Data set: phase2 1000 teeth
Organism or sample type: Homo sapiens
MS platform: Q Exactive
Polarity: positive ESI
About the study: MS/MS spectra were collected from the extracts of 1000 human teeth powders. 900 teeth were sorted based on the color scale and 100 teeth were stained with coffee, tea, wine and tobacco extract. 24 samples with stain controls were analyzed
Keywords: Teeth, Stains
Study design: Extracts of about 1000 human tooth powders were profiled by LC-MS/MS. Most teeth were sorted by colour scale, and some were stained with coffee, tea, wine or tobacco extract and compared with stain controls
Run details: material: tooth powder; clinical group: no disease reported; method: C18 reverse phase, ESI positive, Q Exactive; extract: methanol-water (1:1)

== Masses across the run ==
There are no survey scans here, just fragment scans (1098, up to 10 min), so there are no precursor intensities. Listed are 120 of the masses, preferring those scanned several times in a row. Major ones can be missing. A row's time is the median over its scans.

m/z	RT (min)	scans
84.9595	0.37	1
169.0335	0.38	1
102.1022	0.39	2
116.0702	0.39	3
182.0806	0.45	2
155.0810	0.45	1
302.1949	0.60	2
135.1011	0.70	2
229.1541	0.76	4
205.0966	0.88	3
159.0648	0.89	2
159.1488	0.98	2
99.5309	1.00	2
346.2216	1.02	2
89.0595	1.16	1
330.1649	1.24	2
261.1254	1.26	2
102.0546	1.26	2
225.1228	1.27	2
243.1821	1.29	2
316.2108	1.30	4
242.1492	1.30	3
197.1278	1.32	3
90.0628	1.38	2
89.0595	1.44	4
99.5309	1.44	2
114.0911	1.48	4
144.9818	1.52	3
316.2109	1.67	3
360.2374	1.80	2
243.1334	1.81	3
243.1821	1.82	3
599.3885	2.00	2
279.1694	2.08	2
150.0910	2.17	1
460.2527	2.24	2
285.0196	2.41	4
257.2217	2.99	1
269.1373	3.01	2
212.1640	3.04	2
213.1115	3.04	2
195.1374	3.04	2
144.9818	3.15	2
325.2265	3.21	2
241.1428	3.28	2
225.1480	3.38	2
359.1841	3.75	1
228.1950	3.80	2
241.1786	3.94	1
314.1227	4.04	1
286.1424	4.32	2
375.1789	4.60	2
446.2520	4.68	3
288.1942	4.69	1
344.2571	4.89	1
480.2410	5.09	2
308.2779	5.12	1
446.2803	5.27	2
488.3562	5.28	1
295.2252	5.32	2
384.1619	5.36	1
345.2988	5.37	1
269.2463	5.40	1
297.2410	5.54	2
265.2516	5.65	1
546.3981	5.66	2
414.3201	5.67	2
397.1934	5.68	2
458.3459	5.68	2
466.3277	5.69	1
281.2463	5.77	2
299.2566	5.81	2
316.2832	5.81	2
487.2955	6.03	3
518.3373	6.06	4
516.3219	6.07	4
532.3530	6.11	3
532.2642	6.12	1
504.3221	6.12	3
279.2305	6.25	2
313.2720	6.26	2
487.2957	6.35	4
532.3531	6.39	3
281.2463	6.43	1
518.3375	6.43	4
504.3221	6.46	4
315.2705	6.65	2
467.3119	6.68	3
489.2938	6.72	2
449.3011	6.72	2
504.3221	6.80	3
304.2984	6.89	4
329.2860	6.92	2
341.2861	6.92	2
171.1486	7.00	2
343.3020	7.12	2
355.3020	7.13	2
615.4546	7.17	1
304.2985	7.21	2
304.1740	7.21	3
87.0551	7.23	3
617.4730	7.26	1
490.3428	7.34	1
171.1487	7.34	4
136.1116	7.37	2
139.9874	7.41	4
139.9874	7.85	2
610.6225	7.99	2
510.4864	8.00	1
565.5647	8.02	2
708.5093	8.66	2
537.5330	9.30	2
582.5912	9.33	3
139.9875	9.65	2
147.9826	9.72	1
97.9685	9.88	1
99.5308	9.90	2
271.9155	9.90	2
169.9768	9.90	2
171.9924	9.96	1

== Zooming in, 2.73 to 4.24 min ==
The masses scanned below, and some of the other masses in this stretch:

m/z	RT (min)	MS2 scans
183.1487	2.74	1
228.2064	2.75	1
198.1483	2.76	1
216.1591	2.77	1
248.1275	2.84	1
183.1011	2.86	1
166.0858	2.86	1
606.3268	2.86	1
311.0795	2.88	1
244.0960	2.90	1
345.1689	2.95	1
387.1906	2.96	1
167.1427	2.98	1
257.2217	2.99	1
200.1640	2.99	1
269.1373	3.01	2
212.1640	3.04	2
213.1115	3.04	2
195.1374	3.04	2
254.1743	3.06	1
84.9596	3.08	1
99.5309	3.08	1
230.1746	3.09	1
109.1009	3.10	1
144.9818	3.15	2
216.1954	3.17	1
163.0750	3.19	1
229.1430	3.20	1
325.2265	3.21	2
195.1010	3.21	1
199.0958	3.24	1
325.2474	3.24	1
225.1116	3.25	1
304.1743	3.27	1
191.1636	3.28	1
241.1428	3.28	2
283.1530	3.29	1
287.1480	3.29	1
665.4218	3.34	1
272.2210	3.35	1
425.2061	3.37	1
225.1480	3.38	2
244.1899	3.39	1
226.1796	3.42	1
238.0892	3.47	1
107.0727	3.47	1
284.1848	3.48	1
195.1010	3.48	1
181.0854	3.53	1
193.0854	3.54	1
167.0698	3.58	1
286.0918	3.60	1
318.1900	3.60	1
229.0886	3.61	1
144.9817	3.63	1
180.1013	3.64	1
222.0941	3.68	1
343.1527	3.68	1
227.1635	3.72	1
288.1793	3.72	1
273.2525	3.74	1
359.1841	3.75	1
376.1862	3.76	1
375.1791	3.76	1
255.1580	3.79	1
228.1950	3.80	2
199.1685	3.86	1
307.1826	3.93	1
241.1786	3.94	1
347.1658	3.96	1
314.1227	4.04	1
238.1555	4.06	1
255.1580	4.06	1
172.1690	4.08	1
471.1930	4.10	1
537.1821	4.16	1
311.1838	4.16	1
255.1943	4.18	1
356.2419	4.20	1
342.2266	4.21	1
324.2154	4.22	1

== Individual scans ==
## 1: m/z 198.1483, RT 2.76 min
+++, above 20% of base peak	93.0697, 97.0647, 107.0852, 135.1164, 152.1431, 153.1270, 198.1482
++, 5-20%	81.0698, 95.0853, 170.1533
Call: The ion is C11H20NO2+. Estimated probability 1.00.
Peak assignments:
198.1482: C11H20NO2+ precursor
170.1533: C10H20NO+ (loss of CO)
153.1270: C10H17O+ (loss of CH3NO)
152.1431: C10H18N+ (loss of CH2O2)
135.1164: C10H15+ (loss of CH5NO2)
107.0852: C8H11+ (loss of C3H9NO2)
97.0647: C6H9O+
95.0853: C7H11+
93.0697: C7H9+
81.0698: C6H9+

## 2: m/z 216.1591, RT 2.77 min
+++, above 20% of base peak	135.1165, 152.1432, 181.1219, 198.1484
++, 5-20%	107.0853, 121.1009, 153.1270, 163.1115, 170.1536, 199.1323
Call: C11H22NO3+; most likely C11H21NO3 as [M+H]+. No structure assigned. Estimated probability 0.99.
Peak assignments:
199.1323: C11H19O3+ (loss of NH3)
198.1484: C11H20NO2+ (loss of H2O)
181.1219: C11H17O2+ (loss of H2O + NH3)
170.1536: C10H20NO+ (loss of CH2O2)
163.1115: C11H15O+ (loss of 2 H2O + NH3)
153.1270: C10H17O+ (loss of CH5NO2)
152.1432: C10H18N+ (loss of CH2O2 + H2O)
135.1165: C10H15+
121.1009: C9H13+
107.0853: C8H11+
Candidates for C11H21NO3 [M+H]+, with the chance of each:
11-amino-11-oxoundecanoic acid, NC(=O)CCCCCCCCCC(=O)O (in silico) (19%)
11-amino-2-oxoundecanoic acid, NCCCCCCCCCC(=O)C(=O)O (3%)
something else (78%)

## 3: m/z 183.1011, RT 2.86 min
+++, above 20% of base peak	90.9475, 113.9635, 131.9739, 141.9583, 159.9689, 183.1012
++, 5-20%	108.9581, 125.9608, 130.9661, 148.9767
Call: Likely inorganic or metal-containing ion. This scan alone may not settle the call. Estimated probability 0.78.

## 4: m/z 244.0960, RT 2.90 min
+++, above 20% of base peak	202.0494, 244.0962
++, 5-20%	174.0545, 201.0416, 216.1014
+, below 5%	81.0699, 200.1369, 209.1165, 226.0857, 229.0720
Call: The ion is C14H14NO3+. Estimated probability 1.00.
Peak assignments:
244.0962: C14H14NO3+ precursor
226.0857: C14H12NO2+ (loss of H2O)
216.1014: C13H14NO2+ (loss of CO)
202.0494: C11H8NO3+ (loss of C3H6)
201.0416: C11H7NO3+•
174.0545: C10H8NO2+ (loss of C4H6O)

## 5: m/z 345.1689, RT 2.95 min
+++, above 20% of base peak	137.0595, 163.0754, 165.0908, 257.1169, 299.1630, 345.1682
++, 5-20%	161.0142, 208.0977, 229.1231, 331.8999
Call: The ion is C20H25O5+. Estimated probability 0.99.
Peak assignments:
345.1682: C20H25O5+ precursor
299.1630: C19H23O3+ (loss of CH2O2)
257.1169: C16H17O3+ (loss of C4H8O2)
165.0908: C10H13O2+
163.0754: C10H11O2+
137.0595: C8H9O2+

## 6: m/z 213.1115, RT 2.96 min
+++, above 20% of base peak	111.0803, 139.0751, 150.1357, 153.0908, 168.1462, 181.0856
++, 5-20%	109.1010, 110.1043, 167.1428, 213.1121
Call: The ion is C11H17O4+. This scan alone may not settle the call. Much of the strong signal is not assigned to this ion.

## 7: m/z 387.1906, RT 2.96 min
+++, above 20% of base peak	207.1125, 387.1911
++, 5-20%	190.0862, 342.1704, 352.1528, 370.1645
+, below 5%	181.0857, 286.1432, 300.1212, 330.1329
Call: C21H27N2O5+; most likely C21H26N2O5 as [M+H]+. No structure assigned. Estimated probability 0.82.
Peak assignments:
387.1911: C21H27N2O5+ precursor
370.1645: C21H24NO5+ (loss of NH3)
352.1528: C21H22NO4+ (loss of H2O + NH3)
342.1704: C20H24NO4+ (loss of CH3NO)
330.1329: C18H20NO5+ (loss of C3H7N)
300.1212: C17H18NO4+ (loss of C4H9NO)
286.1432: C17H20NO3+
207.1125: C11H15N2O2+
190.0862: C11H12NO2+

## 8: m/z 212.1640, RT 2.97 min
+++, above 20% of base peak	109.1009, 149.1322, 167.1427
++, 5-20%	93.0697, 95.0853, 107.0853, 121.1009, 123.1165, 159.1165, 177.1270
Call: The ion is C12H22NO2+. Estimated probability 1.00.
Peak assignments:
177.1270: C12H17O+ (loss of H2O + NH3)
167.1427: C11H19O+ (loss of CH3NO)
159.1165: C12H15+ (loss of 2 H2O + NH3)
149.1322: C11H17+ (loss of CH5NO2)
123.1165: C9H15+ (loss of C3H7NO2)
121.1009: C9H13+ (loss of C3H9NO2)
109.1009: C8H13+
107.0853: C8H11+
95.0853: C7H11+
93.0697: C7H9+

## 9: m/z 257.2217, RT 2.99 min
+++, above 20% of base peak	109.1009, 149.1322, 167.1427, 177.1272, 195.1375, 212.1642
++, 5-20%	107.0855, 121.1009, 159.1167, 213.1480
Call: Best ion formula, uncertain: C14H29N2O2+. Another ion of the same compound would help confirm this. Estimated probability 0.63.
Peak assignments:
212.1642: C12H22NO2+ (loss of C2H7N)
167.1427: C11H19O+ (loss of C3H10N2O)
149.1322: C11H17+
121.1009: C9H13+
109.1009: C8H13+
107.0855: C8H11+

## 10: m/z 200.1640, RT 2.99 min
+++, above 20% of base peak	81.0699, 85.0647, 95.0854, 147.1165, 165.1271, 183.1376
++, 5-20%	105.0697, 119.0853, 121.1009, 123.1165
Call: The ion is C11H22NO2+. Estimated probability 0.96.
Peak assignments:
183.1376: C11H19O2+ (loss of NH3)
165.1271: C11H17O+ (loss of H2O + NH3)
147.1165: C11H15+ (loss of 2 H2O + NH3)
123.1165: C9H15+ (loss of C2H7NO2)
121.1009: C9H13+
119.0853: C9H11+
105.0697: C8H9+
95.0854: C7H11+
85.0647: C5H9O+
81.0699: C6H9+

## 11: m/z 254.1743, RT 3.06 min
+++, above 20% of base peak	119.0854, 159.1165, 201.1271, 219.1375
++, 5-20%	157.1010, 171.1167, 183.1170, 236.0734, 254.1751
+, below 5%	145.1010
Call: C14H24NO3+; most likely C14H20O3 as [M+NH4]+. No structure assigned. Estimated probability 0.95.
Peak assignments:
254.1751: C14H24NO3+ precursor
219.1375: C14H19O2+ (loss of H2O + NH3)
201.1271: C14H17O+ (loss of 2 H2O + NH3)
183.1170: C14H15+
171.1167: C13H15+
159.1165: C12H15+
157.1010: C12H13+
119.0854: C9H11+

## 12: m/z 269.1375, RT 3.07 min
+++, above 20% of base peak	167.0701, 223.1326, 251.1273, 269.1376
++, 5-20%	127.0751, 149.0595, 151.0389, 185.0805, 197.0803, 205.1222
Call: The ion is C14H21O5+. Estimated probability 1.00.
Peak assignments:
269.1376: C14H21O5+ precursor
251.1273: C14H19O4+ (loss of H2O)
223.1326: C13H19O3+ (loss of CH2O2)
205.1222: C13H17O2+ (loss of CH2O2 + H2O)
197.0803: C10H13O4+ (loss of C4H8O)
185.0805: C9H13O4+ (loss of C5H8O)
167.0701: C9H11O3+
151.0389: C8H7O3+
149.0595: C9H9O2+
127.0751: C7H11O2+

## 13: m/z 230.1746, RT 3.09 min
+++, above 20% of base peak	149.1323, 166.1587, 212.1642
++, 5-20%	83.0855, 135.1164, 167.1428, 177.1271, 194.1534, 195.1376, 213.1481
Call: C12H24NO3+; most likely C12H23NO3 as [M+H]+. No structure assigned. Estimated probability 0.98. Class: Fatty Acyls.
Peak assignments:
213.1481: C12H21O3+ (loss of NH3)
212.1642: C12H22NO2+ (loss of H2O)
195.1376: C12H19O2+ (loss of H2O + NH3)
194.1534: C12H20NO+ (loss of 2 H2O)
177.1271: C12H17O+ (loss of 2 H2O + NH3)
167.1428: C11H19O+ (loss of CH5NO2)
166.1587: C11H20N+ (loss of CH2O2 + H2O)
149.1323: C11H17+
135.1164: C10H15+
83.0855: C6H11+
Candidates for C12H23NO3 [M+H]+, with the chance of each:
12-amino-12-oxododecanoic acid, NC(=O)CCCCCCCCCCC(=O)O (in silico) (21%)
something else (79%)

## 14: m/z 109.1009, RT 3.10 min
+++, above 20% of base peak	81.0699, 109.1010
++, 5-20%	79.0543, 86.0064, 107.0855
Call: The ion is C8H13+. Estimated probability 1.00.
Peak assignments:
109.1010: C8H13+ precursor
81.0699: C6H9+ (loss of C2H4)
79.0543: C6H7+ (loss of C2H6)
Candidates for C8H14O [M+H-H2O]+, with the chance of each:
bicyclo[4.2.0]octan-1-ol, OC12CCCCC1CC2 (7%)
1-prop-1-enylcyclopentan-1-ol, CC=CC1(O)CCCC1 (3%)
something else (90%)

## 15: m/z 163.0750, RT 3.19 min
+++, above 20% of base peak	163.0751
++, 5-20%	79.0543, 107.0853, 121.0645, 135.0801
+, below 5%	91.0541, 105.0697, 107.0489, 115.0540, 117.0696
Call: The ion is C10H11O2+. Estimated probability 1.00.
Peak assignments:
163.0751: C10H11O2+ precursor
135.0801: C9H11O+ (loss of CO)
121.0645: C8H9O+ (loss of C2H2O)
117.0696: C9H9+ (loss of CH2O2)
115.0540: C9H7+ (loss of CH4O2)
107.0853: C8H11+ (loss of C2O2)
107.0489: C7H7O+ (loss of C3H4O)
105.0697: C8H9+ (loss of C2H2O2)
91.0541: C7H7+ (loss of C3H4O2)
79.0543: C6H7+ (loss of C4H4O2)

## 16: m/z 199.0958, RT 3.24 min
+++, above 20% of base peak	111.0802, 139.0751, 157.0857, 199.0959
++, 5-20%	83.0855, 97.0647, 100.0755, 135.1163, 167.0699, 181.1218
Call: The ion is C10H15O4+. Estimated probability 1.00.
Peak assignments:
199.0959: C10H15O4+ precursor
167.0699: C9H11O3+ (loss of CH4O)
157.0857: C8H13O3+ (loss of C2H2O)
139.0751: C8H11O2+ (loss of C2H4O2)
111.0802: C7H11O+ (loss of C3H4O3)
97.0647: C6H9O+
83.0855: C6H11+

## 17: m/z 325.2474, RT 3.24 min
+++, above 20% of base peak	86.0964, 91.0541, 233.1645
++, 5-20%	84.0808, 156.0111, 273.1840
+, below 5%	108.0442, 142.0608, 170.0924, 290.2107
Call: By mass alone: 91.0541 C7H7+, 86.0964 C5H12N+, 84.0808 C5H10N+. Formula candidates: C18H33N2O3+, score 0.13. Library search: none.

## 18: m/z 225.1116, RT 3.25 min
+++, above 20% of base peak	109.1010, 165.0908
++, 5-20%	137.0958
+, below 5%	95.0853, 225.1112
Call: The ion is C12H17O4+. Estimated probability 1.00.
Peak assignments:
225.1112: C12H17O4+ precursor
165.0908: C10H13O2+ (loss of C2H4O2)
137.0958: C9H13O+ (loss of C3H4O3)
109.1010: C8H13+

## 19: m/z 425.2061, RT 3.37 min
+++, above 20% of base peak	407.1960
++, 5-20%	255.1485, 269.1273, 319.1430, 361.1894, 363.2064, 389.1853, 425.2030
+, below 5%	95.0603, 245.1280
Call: Best ion formula, uncertain: C24H29N2O5+. Estimated probability 0.89.
Peak assignments:
425.2030: C24H29N2O5+ precursor
407.1960: C24H27N2O4+ (loss of H2O)
389.1853: C24H25N2O3+ (loss of 2 H2O)
363.2064: C23H27N2O2+ (loss of CH2O3)
361.1894: C23H25N2O2+ (loss of CH2O2 + H2O)
319.1430: C20H19N2O2+
269.1273: C16H17N2O2+
255.1485: C16H19N2O+
Candidates for C24H28N2O5 [M+H]+, with the chance of each:
CC1CCC2C(OC(=O)C23C=C(c2ccc(N(C)C)cc2)NO3)C2(C)C(=O)C=CC12O (13%)
something else (87%)

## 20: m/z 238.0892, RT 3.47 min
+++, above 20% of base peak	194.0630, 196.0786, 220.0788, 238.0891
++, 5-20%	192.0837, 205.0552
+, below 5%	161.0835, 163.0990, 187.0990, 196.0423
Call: C12H16NO2S+; most likely C12H15NO2S as [M+H]+. No structure assigned. Estimated probability 0.87.
Peak assignments:
238.0891: C12H16NO2S+ precursor
220.0788: C12H14NOS+ (loss of H2O)
205.0552: C11H11NOS+•
196.0786: C10H14NOS+ (loss of C2H2O)
196.0423: C9H10NO2S+ (loss of C3H6)
194.0630: C10H12NOS+ (loss of C2H4O)
192.0837: C11H14NS+ (loss of CH2O2)
163.0990: C10H13NO+•

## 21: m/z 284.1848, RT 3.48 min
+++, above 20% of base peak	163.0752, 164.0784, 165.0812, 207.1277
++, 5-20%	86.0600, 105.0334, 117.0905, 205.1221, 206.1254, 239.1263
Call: The ion is C15H26NO4+. This scan alone may not settle the call. Much of the strong signal is not assigned to this ion.

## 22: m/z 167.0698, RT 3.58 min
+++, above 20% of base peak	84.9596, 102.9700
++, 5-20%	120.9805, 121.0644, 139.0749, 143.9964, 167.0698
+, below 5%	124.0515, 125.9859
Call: The ion is C9H11O3+. This scan alone may not settle the call. Much of the strong signal is not assigned to this ion.

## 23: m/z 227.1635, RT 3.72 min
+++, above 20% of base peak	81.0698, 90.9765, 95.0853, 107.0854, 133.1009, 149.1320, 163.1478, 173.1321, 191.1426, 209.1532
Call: The ion is C13H23O3+. Estimated probability 1.00.
Peak assignments:
209.1532: C13H21O2+ (loss of H2O)
191.1426: C13H19O+ (loss of 2 H2O)
173.1321: C13H17+ (loss of 3 H2O)
163.1478: C12H19+ (loss of CH2O2 + H2O)
149.1320: C11H17+ (loss of C2H6O3)
133.1009: C10H13+
107.0854: C8H11+
95.0853: C7H11+
81.0698: C6H9+

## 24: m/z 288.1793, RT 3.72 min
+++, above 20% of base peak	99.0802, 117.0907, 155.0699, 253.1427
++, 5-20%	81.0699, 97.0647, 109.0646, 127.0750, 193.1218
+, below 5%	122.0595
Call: C14H26NO5+; most likely C14H22O5 as [M+NH4]+. No structure assigned. Estimated probability 0.99.
Peak assignments:
253.1427: C14H21O4+ (loss of H2O + NH3)
193.1218: C12H17O2+
155.0699: C8H11O3+
127.0750: C7H11O2+
117.0907: C6H13O2+
109.0646: C7H9O+
99.0802: C6H11O+
97.0647: C6H9O+
81.0699: C6H9+

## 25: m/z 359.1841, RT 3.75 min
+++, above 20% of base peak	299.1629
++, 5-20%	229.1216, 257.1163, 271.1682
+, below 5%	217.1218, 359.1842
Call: The ion is C21H27O5+. Estimated probability 0.99. Class: Prenol lipids.
Peak assignments:
359.1842: C21H27O5+ precursor
299.1629: C19H23O3+ (loss of C2H4O2)
271.1682: C18H23O2+ (loss of C3H4O3)
257.1163: C16H17O3+
229.1216: C15H17O2+

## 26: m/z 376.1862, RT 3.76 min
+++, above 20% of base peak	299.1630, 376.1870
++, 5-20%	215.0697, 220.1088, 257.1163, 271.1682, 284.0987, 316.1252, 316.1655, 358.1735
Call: Formula candidates: C19H26N3O5+, score 0.12. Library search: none.

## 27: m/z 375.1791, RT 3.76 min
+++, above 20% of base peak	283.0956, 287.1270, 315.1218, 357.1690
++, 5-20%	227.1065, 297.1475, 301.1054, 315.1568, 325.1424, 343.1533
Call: The ion is C21H27O6+. Estimated probability 1.00.
Peak assignments:
357.1690: C21H25O5+ (loss of H2O)
343.1533: C20H23O5+ (loss of CH4O)
325.1424: C20H21O4+
315.1218: C18H19O5+ (loss of C3H8O)
301.1054: C17H17O5+ (loss of C4H10O)
297.1475: C19H21O3+ (loss of C2H6O3)
287.1270: C17H19O4+ (loss of C4H8O2)
227.1065: C15H15O2+

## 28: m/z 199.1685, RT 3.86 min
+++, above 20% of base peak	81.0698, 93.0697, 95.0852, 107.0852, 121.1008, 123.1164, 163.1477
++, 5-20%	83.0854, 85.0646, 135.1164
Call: C12H23O2+; most likely C12H22O2 as [M+H]+. No structure assigned. Estimated probability 0.83.
Peak assignments:
163.1477: C12H19+ (loss of 2 H2O)
135.1164: C10H15+
123.1164: C9H15+ (loss of C3H8O2)
121.1008: C9H13+
107.0852: C8H11+
95.0852: C7H11+
93.0697: C7H9+
85.0646: C5H9O+
83.0854: C6H11+
81.0698: C6H9+

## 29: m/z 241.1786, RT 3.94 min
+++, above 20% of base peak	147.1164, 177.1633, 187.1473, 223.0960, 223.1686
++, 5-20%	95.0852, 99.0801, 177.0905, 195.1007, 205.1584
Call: C14H25O3+; most likely C14H24O3 as [M+H]+. No structure assigned. Estimated probability 0.93.
Peak assignments:
223.1686: C14H23O2+ (loss of H2O)
205.1584: C14H21O+ (loss of 2 H2O)
187.1473: C14H19+ (loss of 3 H2O)
177.1633: C13H21+ (loss of CH2O2 + H2O)
147.1164: C11H15+
99.0801: C6H11O+
95.0852: C7H11+

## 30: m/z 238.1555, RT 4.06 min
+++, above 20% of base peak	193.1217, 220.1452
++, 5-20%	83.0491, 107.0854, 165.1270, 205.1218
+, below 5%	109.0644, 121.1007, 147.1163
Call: Losses from the precursor: H2O to 220.1452. By mass alone: 107.0854 C8H11+, 83.0491 C5H7O+. Formula candidates: C10H25NO3P+, score 0.87. If right, neutral C10H24NO3P, [M+H]+. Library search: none.

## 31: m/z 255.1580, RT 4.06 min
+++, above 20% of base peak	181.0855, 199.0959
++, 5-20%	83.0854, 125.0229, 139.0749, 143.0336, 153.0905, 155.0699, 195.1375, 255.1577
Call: The ion is C14H23O4+. Estimated probability 0.99.
Peak assignments:
255.1577: C14H23O4+ precursor
199.0959: C10H15O4+ (loss of C4H8)
195.1375: C12H19O2+ (loss of C2H4O2)
181.0855: C10H13O3+ (loss of C4H10O)
155.0699: C8H11O3+
153.0905: C9H13O2+
143.0336: C6H7O4+
139.0749: C8H11O2+
125.0229: C6H5O3+
83.0854: C6H11+

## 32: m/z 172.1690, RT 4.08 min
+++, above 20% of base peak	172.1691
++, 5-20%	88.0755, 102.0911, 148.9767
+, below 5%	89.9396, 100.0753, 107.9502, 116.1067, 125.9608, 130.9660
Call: C10H22NO+; most likely C10H21NO as [M+H]+. No structure assigned. Estimated probability 0.99.
Peak assignments:
172.1691: C10H22NO+ precursor
116.1067: C6H14NO+ (loss of C4H8)
102.0911: C5H12NO+ (loss of C5H10)
100.0753: C5H10NO+ (loss of C5H12)
88.0755: C4H10NO+ (loss of C6H12)
Candidates for C10H21NO [M+H]+, with the chance of each:
Decanamide, CCCCCCCCCC(N)=O (12%)
N,N-Dimethyloctanamide, CCCCCCCC(=O)N(C)C (7%)
something else (81%)

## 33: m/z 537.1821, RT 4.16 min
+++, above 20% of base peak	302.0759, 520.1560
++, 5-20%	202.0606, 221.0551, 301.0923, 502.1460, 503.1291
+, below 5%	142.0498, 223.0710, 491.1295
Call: Losses from the precursor: NH3 to 520.1560, H2O + NH3 to 502.1460. Formula candidates: C24H33N4O6S2+, score 0.46; C23H29N4O11+, score 0.24. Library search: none.

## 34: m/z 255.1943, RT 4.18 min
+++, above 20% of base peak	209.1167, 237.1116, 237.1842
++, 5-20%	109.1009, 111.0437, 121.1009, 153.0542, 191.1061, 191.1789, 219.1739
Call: The ion is C15H27O3+. Much of the strong signal is not assigned to this ion.

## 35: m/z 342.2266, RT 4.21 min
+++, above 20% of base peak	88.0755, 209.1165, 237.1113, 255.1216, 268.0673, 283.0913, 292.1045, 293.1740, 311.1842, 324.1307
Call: The ion is C18H32NO5+. This scan alone may not settle the call. Much of the strong signal is not assigned to this ion.

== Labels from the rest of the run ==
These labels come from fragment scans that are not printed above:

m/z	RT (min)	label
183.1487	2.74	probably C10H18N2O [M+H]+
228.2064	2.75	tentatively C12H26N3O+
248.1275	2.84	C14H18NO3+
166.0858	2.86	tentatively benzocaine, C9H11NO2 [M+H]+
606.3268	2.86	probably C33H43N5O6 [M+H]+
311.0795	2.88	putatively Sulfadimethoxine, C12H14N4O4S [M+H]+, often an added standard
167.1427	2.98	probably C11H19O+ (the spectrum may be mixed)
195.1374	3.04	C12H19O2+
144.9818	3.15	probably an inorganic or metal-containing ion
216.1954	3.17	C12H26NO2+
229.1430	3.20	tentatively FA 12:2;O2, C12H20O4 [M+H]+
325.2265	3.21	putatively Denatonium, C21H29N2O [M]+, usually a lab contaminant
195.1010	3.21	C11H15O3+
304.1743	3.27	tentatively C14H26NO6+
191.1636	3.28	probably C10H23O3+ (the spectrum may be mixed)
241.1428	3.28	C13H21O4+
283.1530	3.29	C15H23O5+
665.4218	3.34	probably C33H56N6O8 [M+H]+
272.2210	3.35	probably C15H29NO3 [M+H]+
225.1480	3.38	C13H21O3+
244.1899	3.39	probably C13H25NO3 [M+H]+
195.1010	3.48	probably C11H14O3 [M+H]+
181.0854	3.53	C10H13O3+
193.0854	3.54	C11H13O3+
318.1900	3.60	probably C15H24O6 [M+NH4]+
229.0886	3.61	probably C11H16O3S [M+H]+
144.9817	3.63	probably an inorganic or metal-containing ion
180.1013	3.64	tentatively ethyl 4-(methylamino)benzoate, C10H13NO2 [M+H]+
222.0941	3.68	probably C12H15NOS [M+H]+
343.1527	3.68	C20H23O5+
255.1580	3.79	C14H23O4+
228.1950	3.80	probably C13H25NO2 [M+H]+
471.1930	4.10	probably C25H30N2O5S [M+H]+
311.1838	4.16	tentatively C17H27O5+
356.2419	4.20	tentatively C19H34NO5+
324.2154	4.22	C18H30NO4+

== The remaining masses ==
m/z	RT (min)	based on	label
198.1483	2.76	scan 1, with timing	probably [M+H-H2O]+ of the molecule that gives 216.1591 (C11H21NO3)
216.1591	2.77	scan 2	probably C11H21NO3 [M+H]+
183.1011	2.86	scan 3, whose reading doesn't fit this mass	not assigned
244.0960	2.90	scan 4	C14H14NO3+
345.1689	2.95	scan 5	C20H25O5+
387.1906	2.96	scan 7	probably C21H26N2O5 [M+H]+
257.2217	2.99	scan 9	tentatively C14H29N2O2+
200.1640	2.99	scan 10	C11H22NO2+
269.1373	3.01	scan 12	C14H21O5+
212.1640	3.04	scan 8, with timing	probably [M+H-H2O]+ of the molecule that gives 230.1746 (C12H23NO3)
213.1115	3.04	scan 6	probably C11H17O4+ (the spectrum may be mixed)
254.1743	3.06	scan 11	probably C14H20O3 [M+NH4]+
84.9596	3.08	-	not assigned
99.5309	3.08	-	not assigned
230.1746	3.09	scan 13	probably C12H23NO3 [M+H]+
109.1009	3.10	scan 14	C8H13+
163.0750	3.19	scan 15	C10H11O2+
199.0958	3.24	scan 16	C10H15O4+
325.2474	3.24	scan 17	not assigned
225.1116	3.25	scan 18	C12H17O4+
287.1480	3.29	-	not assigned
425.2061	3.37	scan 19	tentatively C24H29N2O5+
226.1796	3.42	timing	probably [M+H-H2O]+ of the molecule that gives 244.1899 (C13H25NO3)
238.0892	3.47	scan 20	probably C12H15NO2S [M+H]+
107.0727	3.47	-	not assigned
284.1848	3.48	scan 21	probably C15H26NO4+ (the spectrum may be mixed)
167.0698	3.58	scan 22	probably C9H11O3+ (the spectrum may be mixed)
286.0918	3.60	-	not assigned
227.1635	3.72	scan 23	C13H23O3+
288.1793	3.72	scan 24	probably C14H22O5 [M+NH4]+
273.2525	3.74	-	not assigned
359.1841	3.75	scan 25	C21H27O5+
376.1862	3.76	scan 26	not assigned
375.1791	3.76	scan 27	C21H27O6+
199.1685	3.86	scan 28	probably C12H22O2 [M+H]+
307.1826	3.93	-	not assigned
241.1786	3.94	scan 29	probably C14H24O3 [M+H]+
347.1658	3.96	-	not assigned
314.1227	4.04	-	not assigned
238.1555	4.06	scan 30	not assigned
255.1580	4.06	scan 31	C14H23O4+
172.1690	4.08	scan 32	probably C10H21NO [M+H]+
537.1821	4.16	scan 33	not assigned
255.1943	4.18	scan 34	probably C15H27O3+ (the spectrum may be mixed)
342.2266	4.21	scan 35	probably C18H32NO5+ (the spectrum may be mixed)

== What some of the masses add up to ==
- At 2.77 min, 2 masses probably come from one molecule, C11H21NO3: 216.1591 [M+H]+ and 198.1483 [M+H-H2O]+.
- At 3.09 min, 2 masses probably come from one molecule, C12H23NO3: 230.1746 [M+H]+ and 212.1640 [M+H-H2O]+.
- At 3.39 min, 2 masses probably come from one molecule, C13H25NO3: 244.1899 [M+H]+ and 226.1796 [M+H-H2O]+.